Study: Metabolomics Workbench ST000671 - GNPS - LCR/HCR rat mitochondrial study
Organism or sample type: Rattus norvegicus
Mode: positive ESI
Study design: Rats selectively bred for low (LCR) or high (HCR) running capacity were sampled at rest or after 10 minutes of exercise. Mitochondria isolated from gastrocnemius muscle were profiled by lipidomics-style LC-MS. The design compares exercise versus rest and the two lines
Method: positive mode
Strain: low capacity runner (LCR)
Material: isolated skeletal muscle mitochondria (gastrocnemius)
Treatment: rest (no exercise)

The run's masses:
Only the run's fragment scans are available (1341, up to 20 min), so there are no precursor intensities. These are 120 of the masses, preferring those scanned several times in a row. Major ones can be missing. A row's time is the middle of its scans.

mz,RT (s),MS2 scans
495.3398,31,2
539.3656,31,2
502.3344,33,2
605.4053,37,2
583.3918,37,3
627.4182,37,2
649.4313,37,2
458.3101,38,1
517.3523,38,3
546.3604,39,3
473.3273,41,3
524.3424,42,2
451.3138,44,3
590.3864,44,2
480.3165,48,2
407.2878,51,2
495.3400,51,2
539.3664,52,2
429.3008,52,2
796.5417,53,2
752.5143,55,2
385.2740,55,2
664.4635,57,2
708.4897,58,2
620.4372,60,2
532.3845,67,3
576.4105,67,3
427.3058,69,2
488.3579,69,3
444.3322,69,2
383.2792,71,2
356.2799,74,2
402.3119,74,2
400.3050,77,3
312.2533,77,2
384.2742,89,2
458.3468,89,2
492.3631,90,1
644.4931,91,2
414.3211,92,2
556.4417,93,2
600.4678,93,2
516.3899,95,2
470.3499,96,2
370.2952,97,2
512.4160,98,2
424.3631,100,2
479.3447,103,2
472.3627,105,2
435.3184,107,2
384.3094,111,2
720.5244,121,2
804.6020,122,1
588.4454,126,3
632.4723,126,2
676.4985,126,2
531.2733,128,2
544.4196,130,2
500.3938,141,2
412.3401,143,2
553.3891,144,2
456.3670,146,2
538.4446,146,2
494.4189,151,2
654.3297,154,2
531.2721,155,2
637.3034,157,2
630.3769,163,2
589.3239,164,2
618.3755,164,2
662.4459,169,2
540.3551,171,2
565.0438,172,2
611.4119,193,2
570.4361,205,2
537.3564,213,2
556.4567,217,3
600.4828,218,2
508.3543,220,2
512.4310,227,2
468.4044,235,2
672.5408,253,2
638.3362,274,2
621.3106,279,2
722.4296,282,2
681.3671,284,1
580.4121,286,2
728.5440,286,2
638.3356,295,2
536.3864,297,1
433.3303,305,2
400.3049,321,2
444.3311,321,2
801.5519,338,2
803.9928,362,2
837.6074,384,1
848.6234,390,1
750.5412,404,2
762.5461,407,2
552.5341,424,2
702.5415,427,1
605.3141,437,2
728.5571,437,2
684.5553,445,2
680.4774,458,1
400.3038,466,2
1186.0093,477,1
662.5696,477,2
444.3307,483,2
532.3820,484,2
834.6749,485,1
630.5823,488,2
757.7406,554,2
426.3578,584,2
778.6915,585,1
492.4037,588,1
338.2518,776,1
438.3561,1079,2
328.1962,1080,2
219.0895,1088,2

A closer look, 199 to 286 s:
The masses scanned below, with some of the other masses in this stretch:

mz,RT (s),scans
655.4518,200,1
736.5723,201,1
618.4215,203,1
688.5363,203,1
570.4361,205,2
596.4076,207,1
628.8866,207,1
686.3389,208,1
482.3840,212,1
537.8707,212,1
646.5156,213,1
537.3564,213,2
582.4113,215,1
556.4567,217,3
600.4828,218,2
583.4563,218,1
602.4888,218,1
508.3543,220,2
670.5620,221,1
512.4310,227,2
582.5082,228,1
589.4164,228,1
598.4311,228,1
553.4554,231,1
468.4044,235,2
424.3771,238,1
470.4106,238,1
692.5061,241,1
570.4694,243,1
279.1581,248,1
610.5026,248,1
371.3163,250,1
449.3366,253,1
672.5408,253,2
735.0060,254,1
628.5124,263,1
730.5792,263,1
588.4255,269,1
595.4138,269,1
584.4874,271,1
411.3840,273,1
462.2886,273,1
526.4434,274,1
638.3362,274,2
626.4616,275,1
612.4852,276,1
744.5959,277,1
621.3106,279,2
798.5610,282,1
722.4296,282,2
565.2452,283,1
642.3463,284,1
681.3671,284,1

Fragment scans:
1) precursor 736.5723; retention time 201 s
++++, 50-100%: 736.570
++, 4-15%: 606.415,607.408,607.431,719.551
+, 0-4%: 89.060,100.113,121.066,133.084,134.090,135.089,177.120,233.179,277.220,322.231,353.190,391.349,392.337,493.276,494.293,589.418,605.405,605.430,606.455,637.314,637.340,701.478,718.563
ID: Neutral losses: NH3 to 719.551, H2O to 718.563. Fragments with one fitting formula: 100.113 C6H14N+.

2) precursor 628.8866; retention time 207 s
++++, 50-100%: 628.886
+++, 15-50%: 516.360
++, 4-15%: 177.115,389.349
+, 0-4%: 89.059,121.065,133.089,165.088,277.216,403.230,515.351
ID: Fragments with one fitting formula: 121.065 C8H9O+, 89.059 C4H9O2+.

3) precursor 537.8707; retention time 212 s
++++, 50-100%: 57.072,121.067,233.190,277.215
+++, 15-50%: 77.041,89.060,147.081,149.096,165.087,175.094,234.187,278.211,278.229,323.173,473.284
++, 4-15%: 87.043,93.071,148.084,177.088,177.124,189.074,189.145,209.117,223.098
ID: Fragments with one fitting formula: 89.060 C4H9O2+, 87.043 C4H7O2+. Often a marker: 89.060 (polyethylene glycol unit); isomers are possible.

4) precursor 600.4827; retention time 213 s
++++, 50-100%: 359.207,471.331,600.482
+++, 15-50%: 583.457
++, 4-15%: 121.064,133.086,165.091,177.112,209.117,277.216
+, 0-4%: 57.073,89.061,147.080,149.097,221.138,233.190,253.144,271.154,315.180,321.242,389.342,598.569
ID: Ion C34H66NO7+, likely [M+NH4]+ of C34H62O7; structure open. Class: Benzene and substituted derivatives.
Candidates for C34H62O7 [M+NH4]+, with the chance of each:
CCCCCCCCOCCOCCOCCOCCOCCOCCOc1ccc(C(C)(C)CC(C)(C)C)cc1 (in silico): 10%
CC(C)(C)CC(C)(C)c1ccc(OCCOCCOCCOCCOCCOCCO)c(C(C)(C)CC(C)(C)C)c1 (in silico): 9%
other: 81%
Peak assignments:
121.064 C8H9O+
165.091 C10H13O2+
209.117 C12H17O3+
277.216 C18H29O2+
359.207 C18H31O7+
471.331 C26H47O7+ loss of C8H19N
583.457 C34H63O7+ loss of NH3
600.482 precursor

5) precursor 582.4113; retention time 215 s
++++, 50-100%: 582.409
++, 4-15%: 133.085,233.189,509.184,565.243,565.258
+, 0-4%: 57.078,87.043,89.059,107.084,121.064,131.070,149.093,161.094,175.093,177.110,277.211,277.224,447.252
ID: Fragments with one fitting formula: 89.059 C4H9O2+, 87.043 C4H7O2+. Often a marker: 89.059 (polyethylene glycol unit); isomers are possible.

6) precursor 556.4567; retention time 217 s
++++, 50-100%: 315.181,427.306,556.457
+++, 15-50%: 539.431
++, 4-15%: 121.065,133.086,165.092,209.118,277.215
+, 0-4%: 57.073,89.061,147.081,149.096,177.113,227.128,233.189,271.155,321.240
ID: Ion C32H62NO6+, likely [M+NH4]+ of C32H58O6; structure open. Class: Benzene and substituted derivatives.
Candidates for C32H58O6 [M+NH4]+, with the chance of each:
CCCCCCCCOCCOCCOCCOCCOCCOc1ccc(C(C)(C)CC(C)(C)C)cc1 (in silico): 13%
CCCCC(CC)COCCOCCOCCOCCOCCOc1ccc(C(C)(C)CC(C)(C)C)cc1 (in silico): 6%
other: 81%
Peak assignments:
121.065 C8H9O+
165.092 C10H13O2+
209.118 C12H17O3+
277.215 C18H29O2+
315.181 C16H27O6+
427.306 C24H43O6+ loss of C8H19N
539.431 C32H59O6+ loss of NH3
556.457 precursor

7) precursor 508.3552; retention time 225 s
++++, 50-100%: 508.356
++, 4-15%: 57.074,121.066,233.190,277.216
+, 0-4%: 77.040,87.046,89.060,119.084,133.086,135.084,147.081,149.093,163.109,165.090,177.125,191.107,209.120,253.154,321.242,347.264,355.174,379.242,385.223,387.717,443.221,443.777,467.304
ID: Fragments with one fitting formula: 121.066 C8H9O+, 89.060 C4H9O2+.

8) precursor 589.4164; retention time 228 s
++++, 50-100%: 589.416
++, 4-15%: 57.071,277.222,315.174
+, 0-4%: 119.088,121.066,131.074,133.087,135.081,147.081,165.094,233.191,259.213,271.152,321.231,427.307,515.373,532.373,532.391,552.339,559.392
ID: Fragments with one fitting formula: 135.081 C9H11O+, 121.066 C8H9O+.

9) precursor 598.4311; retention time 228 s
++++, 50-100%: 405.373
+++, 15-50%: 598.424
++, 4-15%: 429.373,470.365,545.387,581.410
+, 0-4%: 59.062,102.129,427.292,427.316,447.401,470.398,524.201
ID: Ion C33H60NO8+, likely [M+NH4]+ of C33H56O8; structure open.
Candidates for C33H56O8 [M+NH4]+, with the chance of each:
CCCCCCCCCCCCCCCCCCCCCc1cc(O)cc(OC2OC(C(=O)O)C(O)C(O)C2O)c1 (in silico): 21%
other: 79%
Peak assignments:
405.373 C27H49O2+ loss of C6H11NO6
429.373 C29H49O2+ loss of C4H11NO6
470.365 C30H48NO3+
545.387 C33H53O6+ loss of 2 H2O + NH3

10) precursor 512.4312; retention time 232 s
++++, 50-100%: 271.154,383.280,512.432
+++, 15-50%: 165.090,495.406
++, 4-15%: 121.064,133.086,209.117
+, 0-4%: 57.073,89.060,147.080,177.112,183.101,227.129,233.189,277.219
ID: Ion C30H58NO5+, likely [M+NH4]+ of C30H54O5; structure open. Class: Benzene and substituted derivatives.
Candidates for C30H54O5 [M+NH4]+, with the chance of each:
CCCCCCCCOCCOCCOCCOCCOc1ccc(C(C)(C)CC(C)(C)C)cc1 (in silico): 13%
other: 87%
Peak assignments:
121.064 C8H9O+
165.090 C10H13O2+
209.117 C12H17O3+
271.154 C14H23O5+
383.280 C22H39O5+ loss of C8H19N
495.406 C30H55O5+ loss of NH3
512.432 precursor

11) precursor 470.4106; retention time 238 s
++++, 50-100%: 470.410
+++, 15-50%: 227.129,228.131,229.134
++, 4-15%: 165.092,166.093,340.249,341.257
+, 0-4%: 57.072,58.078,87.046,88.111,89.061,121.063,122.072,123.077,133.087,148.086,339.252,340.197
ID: Tentative composition C28H54NO4+. What was isolated is the M+2 isotope of that ion.

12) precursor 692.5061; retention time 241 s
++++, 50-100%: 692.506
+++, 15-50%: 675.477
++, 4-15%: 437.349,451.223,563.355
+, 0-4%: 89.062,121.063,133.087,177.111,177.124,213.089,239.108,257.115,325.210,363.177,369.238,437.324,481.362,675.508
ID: Formula candidates: C38H71NNaO8+ 0.44.

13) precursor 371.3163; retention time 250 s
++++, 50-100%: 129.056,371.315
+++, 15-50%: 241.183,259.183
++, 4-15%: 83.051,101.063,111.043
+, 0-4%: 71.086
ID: Tentatively Di(2-ethylhexyl) adipate, CCCCC(CC)COC(=O)CCCCC(=O)OCC(CC)CCCC (C22H42O4, [M+H]+). Class: Fatty Acyls.
Candidates for C22H42O4 [M+H]+, with the chance of each:
Di(2-ethylhexyl) adipate, CCCCC(CC)COC(=O)CCCCC(=O)OCC(CC)CCCC: 54%
Dioctyl adipate, CCCCCCCCOC(=O)CCCCC(=O)OCCCCCCCC: 12%
bis(6-methylheptyl) hexanedioate, CC(C)CCCCCOC(=O)CCCCC(=O)OCCCCCC(C)C: 4%
other: 30%
Peak assignments:
111.043 C6H7O2+
129.056 C6H9O3+
371.315 precursor

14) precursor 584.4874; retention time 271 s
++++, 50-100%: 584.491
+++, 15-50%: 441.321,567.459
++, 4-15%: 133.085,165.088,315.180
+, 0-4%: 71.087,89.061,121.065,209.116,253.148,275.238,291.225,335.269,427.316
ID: Ion C34H66NO6+; neutral C34H62O6, RDBE 4; structure open.
Peak assignments:
121.065 C8H9O+
209.116 C12H17O3+
315.180 C16H27O6+
441.321 C25H45O6+ loss of C9H21N
567.459 C34H63O6+ loss of NH3
584.491 precursor

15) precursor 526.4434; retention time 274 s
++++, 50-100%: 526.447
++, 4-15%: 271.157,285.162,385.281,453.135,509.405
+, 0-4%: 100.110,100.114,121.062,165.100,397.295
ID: Formula candidates: C31H60NO5+ 0.22.

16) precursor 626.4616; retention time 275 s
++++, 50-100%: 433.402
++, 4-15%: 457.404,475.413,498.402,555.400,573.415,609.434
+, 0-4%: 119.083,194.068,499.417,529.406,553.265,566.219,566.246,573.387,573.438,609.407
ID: Ion C35H64NO8+, likely [M+NH4]+ of C35H60O8; structure open.
Candidates for C35H60O8 [M+NH4]+, with the chance of each:
CCCCCCCCCCCCCCCCCCCCCCCc1cc(O)cc(OC2OC(C(=O)O)C(O)C(O)C2O)c1 (in silico): 14%
CCCCCCCCCCCCCCCCCCCCCc1cc(OC)c(C)c(OC2OC(C(=O)O)C(O)C(O)C2O)c1 (in silico): 3%
other: 83%
Peak assignments:
433.402 C29H53O2+ loss of C6H11NO6
457.404 C31H53O2+ loss of C4H11NO6
475.413 C31H55O3+ loss of C4H9NO5
573.415 C35H57O6+ loss of 2 H2O + NH3
609.434 C35H61O8+ loss of NH3

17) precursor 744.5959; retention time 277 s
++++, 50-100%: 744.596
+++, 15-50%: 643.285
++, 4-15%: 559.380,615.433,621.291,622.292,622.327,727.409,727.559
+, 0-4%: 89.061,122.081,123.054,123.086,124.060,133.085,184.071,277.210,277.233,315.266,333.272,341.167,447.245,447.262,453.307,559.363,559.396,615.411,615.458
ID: Fragments with one fitting formula: 122.081 C4H12NO3+, 89.061 C4H9O2+.

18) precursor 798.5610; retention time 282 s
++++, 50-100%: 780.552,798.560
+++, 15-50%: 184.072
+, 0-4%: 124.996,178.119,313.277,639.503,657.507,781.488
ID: Ion C44H81NO9P+, likely [M+H]+ of C44H80NO9P; structure open. Class: Glycerophospholipids.
Peak assignments:
184.072 C5H15NO4P+
780.552 C44H79NO8P+ loss of H2O
798.560 precursor

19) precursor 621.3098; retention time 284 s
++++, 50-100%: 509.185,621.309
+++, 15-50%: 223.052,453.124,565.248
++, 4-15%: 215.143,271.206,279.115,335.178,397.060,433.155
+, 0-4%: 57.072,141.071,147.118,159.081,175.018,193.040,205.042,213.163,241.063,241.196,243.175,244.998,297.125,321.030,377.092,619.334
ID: Ion C33H51O7P2+, likely [M+H]+ of C33H50O7P2; structure open. Class: Benzene and substituted derivatives.
Peak assignments:
215.143 C15H19O+
223.052 C11H12O3P+
271.206 C19H27O+
397.060 C17H19O7P2+
433.155 C19H31O7P2+ loss of C14H20
453.124 C21H27O7P2+ loss of C12H24
509.185 C25H35O7P2+ loss of C8H16
565.248 C29H43O7P2+ loss of C4H8
621.309 precursor

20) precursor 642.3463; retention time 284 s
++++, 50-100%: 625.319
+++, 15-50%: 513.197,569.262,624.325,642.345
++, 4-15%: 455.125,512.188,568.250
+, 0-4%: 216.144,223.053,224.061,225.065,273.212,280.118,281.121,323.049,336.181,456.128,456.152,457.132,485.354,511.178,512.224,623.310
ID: Formula candidates: C32H52NO12+ 0.32. Neutral losses: NH3 to 625.319.

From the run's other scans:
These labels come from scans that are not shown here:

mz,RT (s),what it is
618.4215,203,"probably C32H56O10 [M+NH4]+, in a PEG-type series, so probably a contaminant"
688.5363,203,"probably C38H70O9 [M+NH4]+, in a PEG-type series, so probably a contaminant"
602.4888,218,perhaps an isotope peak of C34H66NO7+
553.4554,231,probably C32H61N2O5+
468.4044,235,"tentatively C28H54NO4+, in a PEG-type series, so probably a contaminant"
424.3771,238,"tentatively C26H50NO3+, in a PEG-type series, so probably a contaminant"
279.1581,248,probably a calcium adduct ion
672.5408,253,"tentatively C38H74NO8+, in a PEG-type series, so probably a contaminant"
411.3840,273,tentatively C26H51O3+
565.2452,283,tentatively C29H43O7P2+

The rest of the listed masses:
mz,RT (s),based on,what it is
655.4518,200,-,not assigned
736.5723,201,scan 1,not assigned
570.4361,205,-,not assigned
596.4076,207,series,"probably an ethoxylated polymer, in a series with steps of C2H4O"
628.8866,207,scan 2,not assigned
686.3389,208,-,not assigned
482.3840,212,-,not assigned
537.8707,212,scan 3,not assigned
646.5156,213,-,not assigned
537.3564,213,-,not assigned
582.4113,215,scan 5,not assigned
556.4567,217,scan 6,"probably C32H58O6 [M+NH4]+, in a PEG-type series, so probably a contaminant"
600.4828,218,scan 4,"probably C34H62O7 [M+NH4]+, in a PEG-type series, so probably a contaminant"
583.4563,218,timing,"probably [M+H]+ of the molecule that gives 600.4828 (C34H62O7), in a PEG-type series, so probably a contaminant"
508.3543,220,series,"probably an ethoxylated polymer, in a series with steps of C2H4O"
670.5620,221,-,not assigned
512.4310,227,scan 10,"probably C30H54O5 [M+NH4]+, in a PEG-type series, so probably a contaminant"
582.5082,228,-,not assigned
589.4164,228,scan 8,not assigned
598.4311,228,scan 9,probably C33H56O8 [M+NH4]+
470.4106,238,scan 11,perhaps an isotope peak of C28H54NO4+
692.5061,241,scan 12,not assigned
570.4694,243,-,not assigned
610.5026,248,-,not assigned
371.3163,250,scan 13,"tentatively Di(2-ethylhexyl) adipate, C22H42O4 [M+H]+, usually a lab contaminant"
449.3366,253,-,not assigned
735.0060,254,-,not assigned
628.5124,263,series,"probably an ethoxylated polymer, in a series with steps of C2H4O"
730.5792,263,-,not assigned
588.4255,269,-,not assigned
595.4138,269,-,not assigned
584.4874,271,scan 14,"C34H66NO6+, in a PEG-type series, so probably a contaminant"
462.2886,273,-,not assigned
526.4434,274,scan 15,not assigned
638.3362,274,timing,probably [M+NH4]+ of the molecule that gives 621.3106 (C33H50O7P2)
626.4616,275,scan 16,probably C35H60O8 [M+NH4]+
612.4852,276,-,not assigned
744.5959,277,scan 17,not assigned
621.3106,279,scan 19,probably C33H50O7P2 [M+H]+
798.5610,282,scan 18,probably C44H80NO9P [M+H]+
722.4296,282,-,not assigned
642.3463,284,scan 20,not assigned
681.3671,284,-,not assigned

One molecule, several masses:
- At 218 s, 2 masses probably come from one molecule, C34H62O7, in a PEG-type series, so probably a contaminant: 600.4828 [M+NH4]+ and 583.4563 [M+H]+.
- At 279 s, 2 masses probably come from one molecule, C33H50O7P2: 621.3106 [M+H]+ and 638.3362 [M+NH4]+.